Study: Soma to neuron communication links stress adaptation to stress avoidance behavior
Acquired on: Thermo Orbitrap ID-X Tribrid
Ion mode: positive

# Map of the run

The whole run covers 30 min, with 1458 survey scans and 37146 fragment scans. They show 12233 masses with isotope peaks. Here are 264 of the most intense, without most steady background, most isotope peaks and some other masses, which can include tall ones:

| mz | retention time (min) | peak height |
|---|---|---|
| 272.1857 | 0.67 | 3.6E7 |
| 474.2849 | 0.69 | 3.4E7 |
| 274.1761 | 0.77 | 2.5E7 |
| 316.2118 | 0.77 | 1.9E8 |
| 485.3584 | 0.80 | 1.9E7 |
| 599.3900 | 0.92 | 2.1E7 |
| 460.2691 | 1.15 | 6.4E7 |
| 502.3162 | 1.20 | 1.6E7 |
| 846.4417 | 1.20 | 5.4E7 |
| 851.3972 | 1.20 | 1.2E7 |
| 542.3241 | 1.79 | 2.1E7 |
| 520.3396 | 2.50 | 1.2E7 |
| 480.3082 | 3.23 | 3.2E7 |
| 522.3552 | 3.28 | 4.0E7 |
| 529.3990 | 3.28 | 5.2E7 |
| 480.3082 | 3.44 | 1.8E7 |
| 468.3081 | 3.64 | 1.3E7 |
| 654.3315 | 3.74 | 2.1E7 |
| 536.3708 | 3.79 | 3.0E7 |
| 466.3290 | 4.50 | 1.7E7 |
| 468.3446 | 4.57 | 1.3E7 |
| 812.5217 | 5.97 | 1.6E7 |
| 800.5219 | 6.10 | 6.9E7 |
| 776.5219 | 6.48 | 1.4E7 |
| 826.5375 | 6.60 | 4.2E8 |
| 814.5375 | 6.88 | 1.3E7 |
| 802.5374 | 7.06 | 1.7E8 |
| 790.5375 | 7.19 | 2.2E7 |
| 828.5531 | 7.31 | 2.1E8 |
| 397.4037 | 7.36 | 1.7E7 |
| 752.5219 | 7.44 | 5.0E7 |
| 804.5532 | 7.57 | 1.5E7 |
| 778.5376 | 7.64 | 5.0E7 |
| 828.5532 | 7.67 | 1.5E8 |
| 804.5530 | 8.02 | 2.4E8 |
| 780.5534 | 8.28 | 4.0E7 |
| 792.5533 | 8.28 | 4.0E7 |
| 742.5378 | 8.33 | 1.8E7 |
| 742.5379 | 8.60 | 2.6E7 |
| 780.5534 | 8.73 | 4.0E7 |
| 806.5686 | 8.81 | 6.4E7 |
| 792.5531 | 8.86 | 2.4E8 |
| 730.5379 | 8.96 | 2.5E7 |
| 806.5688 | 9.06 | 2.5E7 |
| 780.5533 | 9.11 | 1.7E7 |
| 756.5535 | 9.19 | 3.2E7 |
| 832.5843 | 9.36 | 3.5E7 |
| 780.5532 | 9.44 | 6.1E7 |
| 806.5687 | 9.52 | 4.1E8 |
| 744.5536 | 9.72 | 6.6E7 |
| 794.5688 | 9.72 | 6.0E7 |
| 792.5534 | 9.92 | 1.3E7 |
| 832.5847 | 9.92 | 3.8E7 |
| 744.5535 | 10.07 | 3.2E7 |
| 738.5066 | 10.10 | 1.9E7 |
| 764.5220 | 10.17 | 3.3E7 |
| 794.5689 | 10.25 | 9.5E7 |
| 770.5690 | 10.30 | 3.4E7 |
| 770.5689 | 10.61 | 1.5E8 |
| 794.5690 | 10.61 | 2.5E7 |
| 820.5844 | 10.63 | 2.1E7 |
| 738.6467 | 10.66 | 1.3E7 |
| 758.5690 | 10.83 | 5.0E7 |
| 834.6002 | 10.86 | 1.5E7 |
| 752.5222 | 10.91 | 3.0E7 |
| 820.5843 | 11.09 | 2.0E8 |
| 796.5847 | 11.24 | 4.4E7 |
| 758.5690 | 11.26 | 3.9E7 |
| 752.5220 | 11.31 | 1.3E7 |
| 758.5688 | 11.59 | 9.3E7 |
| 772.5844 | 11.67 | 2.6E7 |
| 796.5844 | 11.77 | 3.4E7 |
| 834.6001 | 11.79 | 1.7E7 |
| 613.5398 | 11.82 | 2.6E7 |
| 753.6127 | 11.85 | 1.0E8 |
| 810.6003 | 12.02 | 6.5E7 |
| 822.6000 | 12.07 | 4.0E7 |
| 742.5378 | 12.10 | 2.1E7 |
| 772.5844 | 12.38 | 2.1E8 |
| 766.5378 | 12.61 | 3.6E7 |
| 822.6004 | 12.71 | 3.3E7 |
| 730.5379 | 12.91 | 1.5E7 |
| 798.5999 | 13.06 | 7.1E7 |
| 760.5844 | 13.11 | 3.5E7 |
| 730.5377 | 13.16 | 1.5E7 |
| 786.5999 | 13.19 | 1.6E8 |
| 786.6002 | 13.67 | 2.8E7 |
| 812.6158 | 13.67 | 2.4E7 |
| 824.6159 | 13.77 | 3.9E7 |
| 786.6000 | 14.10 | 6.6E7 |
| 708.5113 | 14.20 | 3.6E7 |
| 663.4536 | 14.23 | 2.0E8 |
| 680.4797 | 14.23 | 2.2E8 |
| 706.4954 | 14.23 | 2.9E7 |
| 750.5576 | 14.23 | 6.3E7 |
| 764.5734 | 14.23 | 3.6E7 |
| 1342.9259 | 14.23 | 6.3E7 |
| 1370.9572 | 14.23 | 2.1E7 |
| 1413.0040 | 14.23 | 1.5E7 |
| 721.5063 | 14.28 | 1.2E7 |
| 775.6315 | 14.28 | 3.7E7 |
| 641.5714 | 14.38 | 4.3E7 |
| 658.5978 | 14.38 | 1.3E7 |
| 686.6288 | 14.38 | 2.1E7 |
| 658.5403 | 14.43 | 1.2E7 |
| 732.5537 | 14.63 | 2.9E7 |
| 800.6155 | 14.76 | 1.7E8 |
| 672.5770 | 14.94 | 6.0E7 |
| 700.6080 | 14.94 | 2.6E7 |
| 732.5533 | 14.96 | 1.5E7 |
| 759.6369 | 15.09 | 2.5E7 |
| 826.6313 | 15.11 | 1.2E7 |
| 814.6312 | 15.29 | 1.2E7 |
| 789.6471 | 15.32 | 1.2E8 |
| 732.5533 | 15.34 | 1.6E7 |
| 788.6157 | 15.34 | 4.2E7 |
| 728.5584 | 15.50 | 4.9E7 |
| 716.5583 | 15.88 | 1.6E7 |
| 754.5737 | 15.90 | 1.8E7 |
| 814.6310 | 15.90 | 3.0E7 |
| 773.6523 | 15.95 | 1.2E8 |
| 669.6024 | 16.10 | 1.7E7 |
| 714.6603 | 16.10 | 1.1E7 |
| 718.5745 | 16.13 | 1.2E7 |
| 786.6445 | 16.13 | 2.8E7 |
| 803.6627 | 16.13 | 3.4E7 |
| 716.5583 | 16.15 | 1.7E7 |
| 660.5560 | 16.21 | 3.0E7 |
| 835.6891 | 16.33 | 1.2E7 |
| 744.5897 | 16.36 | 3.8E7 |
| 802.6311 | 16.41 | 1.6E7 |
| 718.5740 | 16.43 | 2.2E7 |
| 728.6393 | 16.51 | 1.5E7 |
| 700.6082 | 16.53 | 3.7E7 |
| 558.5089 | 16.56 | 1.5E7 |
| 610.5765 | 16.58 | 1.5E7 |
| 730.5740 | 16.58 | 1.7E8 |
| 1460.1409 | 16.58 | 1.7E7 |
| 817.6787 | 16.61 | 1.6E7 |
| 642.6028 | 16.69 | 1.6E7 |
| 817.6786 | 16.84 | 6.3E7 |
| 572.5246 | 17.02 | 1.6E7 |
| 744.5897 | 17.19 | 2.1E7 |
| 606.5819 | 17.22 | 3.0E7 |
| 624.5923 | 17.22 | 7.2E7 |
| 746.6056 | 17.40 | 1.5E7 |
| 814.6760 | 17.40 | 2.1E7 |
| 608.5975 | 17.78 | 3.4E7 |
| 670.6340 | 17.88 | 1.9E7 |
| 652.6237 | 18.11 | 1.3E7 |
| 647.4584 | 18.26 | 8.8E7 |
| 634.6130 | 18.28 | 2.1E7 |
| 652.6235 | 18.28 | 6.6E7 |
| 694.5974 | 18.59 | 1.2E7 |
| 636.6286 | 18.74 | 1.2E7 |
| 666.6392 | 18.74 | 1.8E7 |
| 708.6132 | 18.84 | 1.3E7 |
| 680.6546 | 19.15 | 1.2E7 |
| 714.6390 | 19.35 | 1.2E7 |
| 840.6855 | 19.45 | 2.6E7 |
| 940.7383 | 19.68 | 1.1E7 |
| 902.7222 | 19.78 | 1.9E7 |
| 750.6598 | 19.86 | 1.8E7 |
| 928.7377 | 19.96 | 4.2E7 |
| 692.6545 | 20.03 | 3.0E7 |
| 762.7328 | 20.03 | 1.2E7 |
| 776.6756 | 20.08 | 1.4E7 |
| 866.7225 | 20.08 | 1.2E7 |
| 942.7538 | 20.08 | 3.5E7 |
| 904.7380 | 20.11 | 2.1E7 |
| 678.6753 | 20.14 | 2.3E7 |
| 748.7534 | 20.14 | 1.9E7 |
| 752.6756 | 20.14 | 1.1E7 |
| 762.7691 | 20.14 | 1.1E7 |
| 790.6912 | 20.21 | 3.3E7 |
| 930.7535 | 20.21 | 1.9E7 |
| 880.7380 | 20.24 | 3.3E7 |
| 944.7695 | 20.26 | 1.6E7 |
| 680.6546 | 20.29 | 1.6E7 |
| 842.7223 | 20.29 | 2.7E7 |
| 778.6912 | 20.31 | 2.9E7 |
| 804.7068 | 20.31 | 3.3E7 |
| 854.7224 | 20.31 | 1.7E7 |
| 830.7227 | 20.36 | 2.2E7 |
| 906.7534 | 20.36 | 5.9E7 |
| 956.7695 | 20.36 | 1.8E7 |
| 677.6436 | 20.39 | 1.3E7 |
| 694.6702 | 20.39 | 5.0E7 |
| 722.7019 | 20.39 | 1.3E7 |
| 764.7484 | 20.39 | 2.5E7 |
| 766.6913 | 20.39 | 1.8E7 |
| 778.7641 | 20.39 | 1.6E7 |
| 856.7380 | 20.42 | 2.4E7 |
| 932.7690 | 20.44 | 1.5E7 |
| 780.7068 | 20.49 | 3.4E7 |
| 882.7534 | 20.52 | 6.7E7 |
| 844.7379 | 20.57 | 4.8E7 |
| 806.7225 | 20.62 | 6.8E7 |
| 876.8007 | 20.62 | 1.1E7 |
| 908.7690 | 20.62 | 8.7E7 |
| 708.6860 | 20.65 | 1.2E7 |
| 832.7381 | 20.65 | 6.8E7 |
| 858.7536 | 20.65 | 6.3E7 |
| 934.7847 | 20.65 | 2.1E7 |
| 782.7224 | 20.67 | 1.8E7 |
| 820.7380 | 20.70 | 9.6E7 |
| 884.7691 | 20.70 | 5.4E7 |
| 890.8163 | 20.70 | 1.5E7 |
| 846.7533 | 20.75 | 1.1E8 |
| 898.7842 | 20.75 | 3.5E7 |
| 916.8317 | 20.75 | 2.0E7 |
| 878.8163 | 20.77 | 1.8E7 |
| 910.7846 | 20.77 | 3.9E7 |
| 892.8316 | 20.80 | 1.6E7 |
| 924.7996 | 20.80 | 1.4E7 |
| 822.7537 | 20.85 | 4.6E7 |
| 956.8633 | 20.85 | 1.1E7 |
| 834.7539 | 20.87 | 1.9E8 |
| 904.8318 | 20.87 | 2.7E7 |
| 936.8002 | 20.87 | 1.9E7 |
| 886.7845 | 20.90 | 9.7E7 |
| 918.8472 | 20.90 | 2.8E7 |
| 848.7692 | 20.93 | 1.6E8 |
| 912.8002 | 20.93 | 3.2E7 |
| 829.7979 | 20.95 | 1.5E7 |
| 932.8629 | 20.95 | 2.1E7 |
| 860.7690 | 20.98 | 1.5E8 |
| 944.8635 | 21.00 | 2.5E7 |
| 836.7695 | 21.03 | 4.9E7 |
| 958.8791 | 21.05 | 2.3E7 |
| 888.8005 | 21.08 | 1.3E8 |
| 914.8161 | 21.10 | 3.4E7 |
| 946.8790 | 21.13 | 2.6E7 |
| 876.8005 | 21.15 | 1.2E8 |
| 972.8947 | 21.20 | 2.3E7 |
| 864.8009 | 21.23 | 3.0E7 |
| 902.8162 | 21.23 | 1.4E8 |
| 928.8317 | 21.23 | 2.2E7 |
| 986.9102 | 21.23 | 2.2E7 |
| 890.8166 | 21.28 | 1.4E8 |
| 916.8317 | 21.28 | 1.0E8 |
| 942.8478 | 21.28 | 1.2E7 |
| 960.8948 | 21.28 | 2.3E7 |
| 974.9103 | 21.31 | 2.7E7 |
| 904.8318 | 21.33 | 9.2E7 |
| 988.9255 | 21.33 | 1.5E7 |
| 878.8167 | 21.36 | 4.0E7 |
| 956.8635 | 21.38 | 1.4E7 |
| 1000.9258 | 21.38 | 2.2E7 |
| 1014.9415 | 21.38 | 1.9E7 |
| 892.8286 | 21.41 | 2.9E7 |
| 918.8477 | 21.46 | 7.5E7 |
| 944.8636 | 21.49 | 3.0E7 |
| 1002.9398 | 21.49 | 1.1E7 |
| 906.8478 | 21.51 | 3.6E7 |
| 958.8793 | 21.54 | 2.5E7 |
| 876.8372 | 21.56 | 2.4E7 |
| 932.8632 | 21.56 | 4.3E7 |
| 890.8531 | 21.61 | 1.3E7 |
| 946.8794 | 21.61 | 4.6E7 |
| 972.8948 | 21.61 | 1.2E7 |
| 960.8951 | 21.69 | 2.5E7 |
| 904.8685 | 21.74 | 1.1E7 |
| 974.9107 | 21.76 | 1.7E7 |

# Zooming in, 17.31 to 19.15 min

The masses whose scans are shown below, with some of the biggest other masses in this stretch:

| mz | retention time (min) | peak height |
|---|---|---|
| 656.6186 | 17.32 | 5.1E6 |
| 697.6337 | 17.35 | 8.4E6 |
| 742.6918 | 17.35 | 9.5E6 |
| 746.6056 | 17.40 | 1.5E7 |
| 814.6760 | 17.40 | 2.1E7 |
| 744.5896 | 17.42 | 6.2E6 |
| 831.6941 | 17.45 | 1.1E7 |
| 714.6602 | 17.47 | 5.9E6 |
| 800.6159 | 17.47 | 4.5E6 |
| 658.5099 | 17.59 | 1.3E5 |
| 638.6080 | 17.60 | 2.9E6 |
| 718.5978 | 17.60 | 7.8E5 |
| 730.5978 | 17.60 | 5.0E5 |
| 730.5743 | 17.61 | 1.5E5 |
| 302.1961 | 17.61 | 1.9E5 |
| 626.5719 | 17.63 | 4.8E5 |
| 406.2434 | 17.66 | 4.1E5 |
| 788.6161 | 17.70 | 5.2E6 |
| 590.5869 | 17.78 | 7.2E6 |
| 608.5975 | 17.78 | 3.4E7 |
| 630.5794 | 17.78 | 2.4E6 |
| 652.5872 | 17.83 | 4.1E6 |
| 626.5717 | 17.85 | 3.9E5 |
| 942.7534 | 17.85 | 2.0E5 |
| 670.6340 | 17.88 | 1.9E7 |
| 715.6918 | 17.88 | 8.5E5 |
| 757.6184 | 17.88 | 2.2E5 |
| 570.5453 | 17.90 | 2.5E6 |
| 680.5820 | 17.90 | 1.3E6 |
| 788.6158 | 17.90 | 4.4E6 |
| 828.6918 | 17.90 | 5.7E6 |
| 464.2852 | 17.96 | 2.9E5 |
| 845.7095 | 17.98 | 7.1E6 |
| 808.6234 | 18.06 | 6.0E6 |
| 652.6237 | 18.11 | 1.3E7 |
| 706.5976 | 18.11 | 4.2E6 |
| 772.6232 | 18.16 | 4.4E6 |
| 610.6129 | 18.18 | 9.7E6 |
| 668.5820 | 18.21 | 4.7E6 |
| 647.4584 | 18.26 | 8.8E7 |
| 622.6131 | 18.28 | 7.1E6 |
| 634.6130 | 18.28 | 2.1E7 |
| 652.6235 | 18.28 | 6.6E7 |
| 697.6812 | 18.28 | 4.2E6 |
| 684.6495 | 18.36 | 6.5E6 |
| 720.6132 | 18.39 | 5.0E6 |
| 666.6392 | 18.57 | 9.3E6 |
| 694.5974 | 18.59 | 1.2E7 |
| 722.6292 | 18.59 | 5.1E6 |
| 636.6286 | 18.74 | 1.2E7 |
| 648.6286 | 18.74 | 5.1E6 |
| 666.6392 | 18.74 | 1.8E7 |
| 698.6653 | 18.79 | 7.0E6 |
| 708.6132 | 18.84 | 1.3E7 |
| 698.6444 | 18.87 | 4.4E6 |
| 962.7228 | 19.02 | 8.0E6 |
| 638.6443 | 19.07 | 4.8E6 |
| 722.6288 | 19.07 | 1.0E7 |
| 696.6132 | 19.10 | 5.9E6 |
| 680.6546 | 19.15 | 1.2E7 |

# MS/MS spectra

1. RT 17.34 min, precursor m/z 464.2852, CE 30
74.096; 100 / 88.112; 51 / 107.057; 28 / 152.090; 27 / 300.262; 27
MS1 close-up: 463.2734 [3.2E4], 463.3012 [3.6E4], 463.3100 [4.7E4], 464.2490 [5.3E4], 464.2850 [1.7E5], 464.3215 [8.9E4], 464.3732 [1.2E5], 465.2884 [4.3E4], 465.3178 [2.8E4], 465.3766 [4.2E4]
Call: Tentative composition C22H42NO9+. Another ion of the same compound would help confirm this. Confidence 0.81. The spectrum may be mixed.
Annotated peaks:
- 74.096 = C4H12N+
- 88.112 = C5H14N+

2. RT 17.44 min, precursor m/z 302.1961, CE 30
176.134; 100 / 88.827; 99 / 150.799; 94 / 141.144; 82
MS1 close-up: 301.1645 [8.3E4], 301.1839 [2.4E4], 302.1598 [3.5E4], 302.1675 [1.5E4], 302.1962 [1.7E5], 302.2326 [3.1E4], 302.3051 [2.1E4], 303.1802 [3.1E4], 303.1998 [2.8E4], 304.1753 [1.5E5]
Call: Tentative composition C15H28NO5+. This scan alone may not settle the call. Some main peaks are unassigned, so the spectrum may be mixed.

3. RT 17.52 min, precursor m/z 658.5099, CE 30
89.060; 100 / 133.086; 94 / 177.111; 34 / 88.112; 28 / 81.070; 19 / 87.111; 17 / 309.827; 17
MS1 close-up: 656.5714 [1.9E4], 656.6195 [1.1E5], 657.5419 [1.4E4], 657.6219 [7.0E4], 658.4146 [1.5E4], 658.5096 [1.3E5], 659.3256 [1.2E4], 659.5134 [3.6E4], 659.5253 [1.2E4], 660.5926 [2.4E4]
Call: The ion is C33H72NO11+. Confidence 0.97.
Annotated peaks:
- 81.070 = C6H9+
- 89.060 = C4H9O2+
- 133.086 = C6H13O3+
- 177.111 = C8H17O4+

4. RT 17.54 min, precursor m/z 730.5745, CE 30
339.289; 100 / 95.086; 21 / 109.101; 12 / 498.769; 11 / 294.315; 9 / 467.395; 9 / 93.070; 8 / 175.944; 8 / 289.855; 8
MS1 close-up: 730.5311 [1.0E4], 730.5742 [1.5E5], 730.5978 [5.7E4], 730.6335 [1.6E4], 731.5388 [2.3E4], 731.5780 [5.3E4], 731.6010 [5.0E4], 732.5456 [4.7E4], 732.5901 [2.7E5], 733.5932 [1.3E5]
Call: The ion is C41H81NO7P+. Confidence 1.00. Likely class: Glycerophospholipids.
Annotated peaks:
- 93.070 = C7H9+
- 95.086 = C7H11+
- 109.101 = C8H13+
- 294.315 = C20H40N+
- 339.289 = C21H39O3+

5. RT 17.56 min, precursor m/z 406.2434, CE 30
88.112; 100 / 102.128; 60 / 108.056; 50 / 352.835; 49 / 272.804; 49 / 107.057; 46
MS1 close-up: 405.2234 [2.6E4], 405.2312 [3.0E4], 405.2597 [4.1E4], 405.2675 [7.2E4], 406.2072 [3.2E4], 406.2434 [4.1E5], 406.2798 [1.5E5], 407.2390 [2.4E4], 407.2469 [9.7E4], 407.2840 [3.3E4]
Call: Tentative composition C19H36NO8+. This scan alone may not settle the call. Confidence 0.75.

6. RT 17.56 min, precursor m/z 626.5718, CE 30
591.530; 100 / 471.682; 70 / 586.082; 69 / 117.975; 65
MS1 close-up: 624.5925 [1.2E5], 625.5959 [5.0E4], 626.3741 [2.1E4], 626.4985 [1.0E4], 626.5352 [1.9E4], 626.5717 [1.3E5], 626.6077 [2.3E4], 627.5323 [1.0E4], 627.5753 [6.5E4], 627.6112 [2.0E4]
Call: Reads as inorganic or metal-containing ion. Confidence 0.65.

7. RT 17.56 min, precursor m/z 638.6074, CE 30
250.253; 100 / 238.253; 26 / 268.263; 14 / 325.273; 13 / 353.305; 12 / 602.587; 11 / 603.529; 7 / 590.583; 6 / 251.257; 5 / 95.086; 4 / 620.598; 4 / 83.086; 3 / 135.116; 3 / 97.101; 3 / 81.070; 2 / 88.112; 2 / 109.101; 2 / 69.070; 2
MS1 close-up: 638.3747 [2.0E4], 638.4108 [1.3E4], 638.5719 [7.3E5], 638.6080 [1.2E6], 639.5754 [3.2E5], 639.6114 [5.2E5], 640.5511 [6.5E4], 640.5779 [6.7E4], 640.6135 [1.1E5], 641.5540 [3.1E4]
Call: The ion is C40H80NO4+. Confidence 1.00.
Annotated peaks:
- 95.086 = C7H11+
- 238.253 = C16H32N+
- 250.253 = C17H32N+
- 268.263 = C17H34NO+
- 325.273 = C20H37O3+
- 353.305 = C22H41O3+
- 602.587 = C40H76NO2+ loss of 2 H2O

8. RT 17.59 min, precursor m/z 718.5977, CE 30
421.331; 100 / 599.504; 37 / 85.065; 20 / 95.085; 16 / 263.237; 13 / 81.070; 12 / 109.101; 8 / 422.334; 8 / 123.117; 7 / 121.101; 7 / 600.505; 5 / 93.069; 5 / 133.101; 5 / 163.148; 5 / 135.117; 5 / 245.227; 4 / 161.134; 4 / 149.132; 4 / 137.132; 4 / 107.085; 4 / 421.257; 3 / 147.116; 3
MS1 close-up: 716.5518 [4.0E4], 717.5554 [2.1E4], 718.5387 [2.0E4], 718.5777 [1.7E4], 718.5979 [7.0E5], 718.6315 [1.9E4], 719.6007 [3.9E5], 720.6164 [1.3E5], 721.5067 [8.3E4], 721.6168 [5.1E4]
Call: Ion C44H80NO6+, likely [M+NH4]+ of C44H76O6; structure open. Confidence 0.98. Likely class: Glycerolipids.
Annotated peaks:
- 81.070 = C6H9+
- 85.065 = C5H9O+
- 93.069 = C7H9+
- 95.085 = C7H11+
- 109.101 = C8H13+
- 121.101 = C9H13+
- 123.117 = C9H15+
- 133.101 = C10H13+
- 135.117 = C10H15+
- 137.132 = C10H17+
- 149.132 = C11H17+
- 163.148 = C12H19+
- 263.237 = C18H31O+
- 421.331 = C26H45O4+
- 599.504 = C39H67O4+

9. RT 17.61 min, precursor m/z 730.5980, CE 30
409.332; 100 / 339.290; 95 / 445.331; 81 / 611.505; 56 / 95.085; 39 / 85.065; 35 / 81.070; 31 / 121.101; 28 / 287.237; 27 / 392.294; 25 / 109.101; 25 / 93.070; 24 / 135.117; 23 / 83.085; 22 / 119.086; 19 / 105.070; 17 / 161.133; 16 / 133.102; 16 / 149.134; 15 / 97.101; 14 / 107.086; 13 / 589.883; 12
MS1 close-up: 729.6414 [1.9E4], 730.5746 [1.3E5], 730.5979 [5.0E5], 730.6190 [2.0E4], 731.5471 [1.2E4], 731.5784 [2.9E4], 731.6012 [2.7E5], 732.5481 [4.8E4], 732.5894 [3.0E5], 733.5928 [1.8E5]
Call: The ion is C45H80NO6+. Confidence 0.99. Likely class: Glycerolipids.
Annotated peaks:
- 81.070 = C6H9+
- 83.085 = C6H11+
- 85.065 = C5H9O+
- 93.070 = C7H9+
- 95.085 = C7H11+
- 97.101 = C7H13+
- 105.070 = C8H9+
- 107.086 = C8H11+
- 109.101 = C8H13+
- 119.086 = C9H11+
- 121.101 = C9H13+
- 133.102 = C10H13+
- 135.117 = C10H15+
- 161.133 = C12H17+
- 287.237 = C20H31O+
- 339.290 = C21H39O3+
- 392.294 = C27H38NO+
- 445.331 = C28H45O4+
- 611.505 = C43H65NO+•

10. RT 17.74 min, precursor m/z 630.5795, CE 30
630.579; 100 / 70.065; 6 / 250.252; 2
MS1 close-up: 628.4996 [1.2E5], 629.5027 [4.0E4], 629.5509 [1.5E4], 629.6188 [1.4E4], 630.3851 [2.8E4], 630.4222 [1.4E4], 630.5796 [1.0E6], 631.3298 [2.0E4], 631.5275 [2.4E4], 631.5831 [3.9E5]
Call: [M+Na]+ of Cer 39:1;O2, C39H77NO3. Another ion of the same compound would help confirm this. Confidence 0.92.
Annotated peaks:
- 70.065 = C4H8N+
- 250.252 = C17H32N+
- 630.579 = C39H77NNaO3+ precursor

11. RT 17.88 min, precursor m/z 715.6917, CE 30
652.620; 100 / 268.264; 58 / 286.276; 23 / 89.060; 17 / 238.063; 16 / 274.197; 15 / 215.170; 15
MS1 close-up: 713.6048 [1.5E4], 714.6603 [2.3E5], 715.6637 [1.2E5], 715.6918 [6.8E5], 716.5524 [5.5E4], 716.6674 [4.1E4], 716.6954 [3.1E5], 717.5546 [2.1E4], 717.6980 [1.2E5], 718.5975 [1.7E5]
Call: Tentative composition C43H91N2O5+.

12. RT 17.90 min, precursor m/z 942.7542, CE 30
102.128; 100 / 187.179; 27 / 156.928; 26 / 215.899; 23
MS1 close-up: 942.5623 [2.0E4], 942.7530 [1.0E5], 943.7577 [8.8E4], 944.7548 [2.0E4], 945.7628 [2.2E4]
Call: Tentative composition C61H100NO6+. Confidence 0.84. Likely class: Glycerolipids.

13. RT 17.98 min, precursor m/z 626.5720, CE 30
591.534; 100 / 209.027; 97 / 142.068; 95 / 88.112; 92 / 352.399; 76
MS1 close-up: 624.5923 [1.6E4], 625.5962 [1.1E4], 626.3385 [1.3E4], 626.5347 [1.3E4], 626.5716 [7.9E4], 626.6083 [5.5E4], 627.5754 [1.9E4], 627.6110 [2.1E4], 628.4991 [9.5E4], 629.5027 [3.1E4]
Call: Tentative composition C38H76NO5+. This scan alone may not settle the call. The spectrum may be mixed.

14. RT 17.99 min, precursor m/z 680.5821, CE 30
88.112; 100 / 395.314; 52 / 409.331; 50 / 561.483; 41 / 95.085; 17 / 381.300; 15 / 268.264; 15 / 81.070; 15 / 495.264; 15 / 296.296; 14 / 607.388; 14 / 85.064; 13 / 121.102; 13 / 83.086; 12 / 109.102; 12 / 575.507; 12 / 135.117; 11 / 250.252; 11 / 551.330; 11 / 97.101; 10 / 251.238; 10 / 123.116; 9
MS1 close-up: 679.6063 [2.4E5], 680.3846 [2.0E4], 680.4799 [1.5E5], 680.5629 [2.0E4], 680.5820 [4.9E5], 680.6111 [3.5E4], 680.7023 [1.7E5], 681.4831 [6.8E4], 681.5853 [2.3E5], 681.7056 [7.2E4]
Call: Tentative composition C41H78NO6+. Confidence 0.88. Likely class: Glycerolipids.
Annotated peaks:
- 81.070 = C6H9+
- 83.086 = C6H11+
- 85.064 = C5H9O+
- 95.085 = C7H11+
- 97.101 = C7H13+
- 109.102 = C8H13+
- 121.102 = C9H13+
- 123.116 = C9H15+
- 135.117 = C10H15+
- 250.252 = C17H32N+
- 381.300 = C23H41O4+
- 395.314 = C24H43O4+
- 409.331 = C25H45O4+

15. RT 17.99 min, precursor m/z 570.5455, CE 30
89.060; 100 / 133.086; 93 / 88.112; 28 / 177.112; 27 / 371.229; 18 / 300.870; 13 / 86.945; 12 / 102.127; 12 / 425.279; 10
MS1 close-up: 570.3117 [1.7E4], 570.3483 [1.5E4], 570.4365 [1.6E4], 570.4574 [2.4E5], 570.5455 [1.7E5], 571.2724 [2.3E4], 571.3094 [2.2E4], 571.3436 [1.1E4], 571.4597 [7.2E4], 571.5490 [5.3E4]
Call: The ion is C35H72NO4+. This scan alone may not settle the call. Confidence 0.94. The spectrum may be mixed.

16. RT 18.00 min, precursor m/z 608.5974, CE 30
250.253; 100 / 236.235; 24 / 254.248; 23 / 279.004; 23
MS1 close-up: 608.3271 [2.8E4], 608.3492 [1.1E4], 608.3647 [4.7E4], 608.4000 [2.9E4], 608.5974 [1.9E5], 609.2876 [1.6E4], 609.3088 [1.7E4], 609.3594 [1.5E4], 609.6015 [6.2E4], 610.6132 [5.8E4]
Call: This mass peaks at the same time as that of scan 10, and together they fit one molecule, C39H77NO3, as [M+Na]+ there and [M+H]+ here. Probably Cer 39:1;O2, C39H77NO3, as [M+H]+. Confidence 0.72.
Annotated peaks:
- 250.253 = C17H32N+
- 254.248 = C16H32NO+

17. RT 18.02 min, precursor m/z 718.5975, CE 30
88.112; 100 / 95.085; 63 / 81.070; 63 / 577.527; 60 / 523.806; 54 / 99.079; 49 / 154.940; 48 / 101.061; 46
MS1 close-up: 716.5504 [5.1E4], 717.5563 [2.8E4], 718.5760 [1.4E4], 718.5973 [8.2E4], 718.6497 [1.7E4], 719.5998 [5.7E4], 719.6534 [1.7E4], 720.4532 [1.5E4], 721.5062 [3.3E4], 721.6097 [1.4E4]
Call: Tentative composition C44H80NO6+. This scan alone may not settle the call.

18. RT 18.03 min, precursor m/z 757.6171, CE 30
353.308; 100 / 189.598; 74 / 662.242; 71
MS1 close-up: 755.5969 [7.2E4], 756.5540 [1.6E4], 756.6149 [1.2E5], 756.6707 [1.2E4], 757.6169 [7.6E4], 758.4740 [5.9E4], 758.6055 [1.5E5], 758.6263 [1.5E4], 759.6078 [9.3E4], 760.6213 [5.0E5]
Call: The ion is C47H82NO6+. The selected precursor is its M+1 isotope peak.

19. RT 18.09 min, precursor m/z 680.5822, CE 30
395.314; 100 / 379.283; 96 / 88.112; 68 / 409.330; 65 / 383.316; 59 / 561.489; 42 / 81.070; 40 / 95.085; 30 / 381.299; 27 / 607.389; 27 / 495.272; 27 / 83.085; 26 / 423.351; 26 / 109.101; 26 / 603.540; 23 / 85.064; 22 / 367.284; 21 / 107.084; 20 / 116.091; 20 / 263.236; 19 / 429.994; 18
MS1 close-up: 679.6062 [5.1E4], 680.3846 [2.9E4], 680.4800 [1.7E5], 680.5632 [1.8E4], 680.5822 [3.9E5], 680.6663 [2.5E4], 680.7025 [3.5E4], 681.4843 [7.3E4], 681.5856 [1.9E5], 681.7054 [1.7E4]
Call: Tentative composition C41H78NO6+. Confidence 0.84.
Annotated peaks:
- 81.070 = C6H9+
- 83.085 = C6H11+
- 85.064 = C5H9O+
- 95.085 = C7H11+
- 107.084 = C8H11+
- 109.101 = C8H13+
- 263.236 = C18H31O+
- 367.284 = C22H39O4+
- 379.283 = C23H39O4+
- 381.299 = C23H41O4+
- 395.314 = C24H43O4+
- 409.330 = C25H45O4+
- 561.489 = C39H63NO+•

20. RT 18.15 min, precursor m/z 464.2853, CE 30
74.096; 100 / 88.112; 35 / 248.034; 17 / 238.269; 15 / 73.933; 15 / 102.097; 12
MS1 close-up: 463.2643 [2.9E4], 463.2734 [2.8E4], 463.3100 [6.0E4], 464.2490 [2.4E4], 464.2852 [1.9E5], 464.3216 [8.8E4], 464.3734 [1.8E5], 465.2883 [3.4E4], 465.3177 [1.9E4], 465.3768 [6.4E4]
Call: Tentative composition C22H42NO9+. Another ion of the same compound would help confirm this. Confidence 0.70. The spectrum may be mixed.
Annotated peaks:
- 74.096 = C4H12N+
- 88.112 = C5H14N+

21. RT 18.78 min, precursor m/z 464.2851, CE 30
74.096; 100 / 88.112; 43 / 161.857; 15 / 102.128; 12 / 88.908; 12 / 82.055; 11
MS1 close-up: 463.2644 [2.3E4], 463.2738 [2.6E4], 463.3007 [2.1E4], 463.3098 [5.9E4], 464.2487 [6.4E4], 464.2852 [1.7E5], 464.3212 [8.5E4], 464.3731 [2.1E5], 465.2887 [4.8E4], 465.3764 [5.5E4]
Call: Tentative composition C22H42NO9+. Another ion of the same compound would help confirm this. Confidence 0.80. The spectrum may be mixed.
Annotated peaks:
- 74.096 = C4H12N+
- 88.112 = C5H14N+
- 102.128 = C6H16N+

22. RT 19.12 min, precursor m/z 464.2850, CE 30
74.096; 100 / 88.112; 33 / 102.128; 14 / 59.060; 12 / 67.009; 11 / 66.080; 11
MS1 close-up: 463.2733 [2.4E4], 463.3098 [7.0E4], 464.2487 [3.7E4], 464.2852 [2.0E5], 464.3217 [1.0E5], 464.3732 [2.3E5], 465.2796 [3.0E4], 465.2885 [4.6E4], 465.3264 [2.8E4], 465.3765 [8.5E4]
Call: Tentative composition C22H42NO9+. Another ion of the same compound would help confirm this. Confidence 0.68. The spectrum may be mixed.
Annotated peaks:
- 74.096 = C4H12N+
- 88.112 = C5H14N+
- 102.128 = C6H16N+

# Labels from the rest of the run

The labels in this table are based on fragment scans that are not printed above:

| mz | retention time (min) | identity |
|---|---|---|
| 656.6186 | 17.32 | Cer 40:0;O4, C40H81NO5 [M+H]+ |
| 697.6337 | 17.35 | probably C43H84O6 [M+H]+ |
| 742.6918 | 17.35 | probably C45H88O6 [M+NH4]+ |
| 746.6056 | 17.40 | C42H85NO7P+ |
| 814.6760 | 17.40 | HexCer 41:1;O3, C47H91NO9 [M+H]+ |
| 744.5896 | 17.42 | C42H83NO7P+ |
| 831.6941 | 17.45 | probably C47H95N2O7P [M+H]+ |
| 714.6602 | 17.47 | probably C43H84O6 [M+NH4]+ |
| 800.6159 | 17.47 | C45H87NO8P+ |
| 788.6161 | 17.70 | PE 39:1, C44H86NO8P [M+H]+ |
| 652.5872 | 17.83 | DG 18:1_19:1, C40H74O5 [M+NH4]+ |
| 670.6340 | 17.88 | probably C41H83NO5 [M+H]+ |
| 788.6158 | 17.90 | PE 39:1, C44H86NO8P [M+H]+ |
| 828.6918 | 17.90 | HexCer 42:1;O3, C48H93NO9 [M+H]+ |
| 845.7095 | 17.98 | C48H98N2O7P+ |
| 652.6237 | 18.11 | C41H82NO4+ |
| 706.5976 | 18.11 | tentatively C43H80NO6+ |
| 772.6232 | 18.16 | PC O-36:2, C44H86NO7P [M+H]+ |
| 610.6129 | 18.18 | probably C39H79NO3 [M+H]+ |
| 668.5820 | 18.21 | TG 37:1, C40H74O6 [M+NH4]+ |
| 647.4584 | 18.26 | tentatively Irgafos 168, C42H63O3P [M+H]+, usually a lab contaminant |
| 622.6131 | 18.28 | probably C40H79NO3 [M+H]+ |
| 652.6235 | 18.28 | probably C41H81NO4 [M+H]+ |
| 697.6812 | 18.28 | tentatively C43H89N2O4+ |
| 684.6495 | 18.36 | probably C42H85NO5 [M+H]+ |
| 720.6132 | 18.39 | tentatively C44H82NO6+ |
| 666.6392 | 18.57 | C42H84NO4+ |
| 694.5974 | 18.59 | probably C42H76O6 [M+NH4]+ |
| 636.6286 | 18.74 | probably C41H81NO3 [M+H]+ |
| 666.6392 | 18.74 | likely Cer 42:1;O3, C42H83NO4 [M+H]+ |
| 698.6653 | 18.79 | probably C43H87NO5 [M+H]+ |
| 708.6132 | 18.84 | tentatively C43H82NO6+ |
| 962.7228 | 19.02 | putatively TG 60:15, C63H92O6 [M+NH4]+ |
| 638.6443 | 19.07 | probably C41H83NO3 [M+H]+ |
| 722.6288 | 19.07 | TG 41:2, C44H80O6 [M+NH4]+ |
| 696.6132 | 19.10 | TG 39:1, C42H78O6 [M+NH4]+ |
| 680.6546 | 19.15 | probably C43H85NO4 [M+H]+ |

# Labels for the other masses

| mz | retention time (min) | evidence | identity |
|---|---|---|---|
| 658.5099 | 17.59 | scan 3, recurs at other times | C33H72NO11+ (perhaps background, or a peak's tail) |
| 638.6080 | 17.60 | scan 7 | C40H80NO4+ |
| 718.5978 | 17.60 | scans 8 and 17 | probably C44H76O6 [M+NH4]+ |
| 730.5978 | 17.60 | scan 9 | C45H80NO6+ |
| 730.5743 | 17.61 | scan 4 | C41H81NO7P+ |
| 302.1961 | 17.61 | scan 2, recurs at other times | tentatively C15H28NO5+ (the spectrum may be mixed) (perhaps background, or a peak's tail) |
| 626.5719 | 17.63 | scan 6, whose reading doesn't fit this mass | unknown |
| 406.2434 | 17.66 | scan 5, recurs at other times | tentatively C19H36NO8+ (perhaps background, or a peak's tail) |
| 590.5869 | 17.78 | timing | probably [M+H-H2O]+ of the molecule that gives 608.5975 (likely Cer 39:1;O2) |
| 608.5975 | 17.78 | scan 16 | likely Cer 39:1;O2, C39H77NO3 [M+H]+ |
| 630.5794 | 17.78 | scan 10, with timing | probably [M+Na]+ of the molecule that gives 608.5975 (likely Cer 39:1;O2) |
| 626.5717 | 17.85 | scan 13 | tentatively C38H76NO5+ (the spectrum may be mixed) |
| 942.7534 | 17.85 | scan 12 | tentatively C61H100NO6+ |
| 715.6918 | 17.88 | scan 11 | tentatively C43H91N2O5+ |
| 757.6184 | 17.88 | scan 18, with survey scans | probably an isotope peak of 756.6135 |
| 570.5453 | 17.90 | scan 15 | probably C35H72NO4+ (the spectrum may be mixed) |
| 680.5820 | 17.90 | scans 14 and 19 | tentatively C41H78NO6+ |
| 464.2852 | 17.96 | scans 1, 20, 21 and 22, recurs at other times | tentatively C22H42NO9+ (the spectrum may be mixed) (perhaps background, or a peak's tail) |
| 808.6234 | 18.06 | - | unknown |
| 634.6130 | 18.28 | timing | probably [M+H-H2O]+ of the molecule that gives 652.6235 (C41H81NO4) |
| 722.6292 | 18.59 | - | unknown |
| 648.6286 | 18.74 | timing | probably [M+H-H2O]+ of the molecule that gives 666.6392 (likely Cer 42:1;O3) |
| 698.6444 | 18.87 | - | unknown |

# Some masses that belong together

- At 17.78 min, 3 masses probably come from one molecule, likely Cer 39:1;O2 (C39H77NO3): 608.5975 [M+H]+, 630.5794 [M+Na]+ and 590.5869 [M+H-H2O]+.
- At 18.28 min, 2 masses probably come from one molecule, C41H81NO4: 652.6235 [M+H]+ and 634.6130 [M+H-H2O]+.
- At 18.74 min, 2 masses probably come from one molecule, likely Cer 42:1;O3 (C42H83NO4): 666.6392 [M+H]+ and 648.6286 [M+H-H2O]+.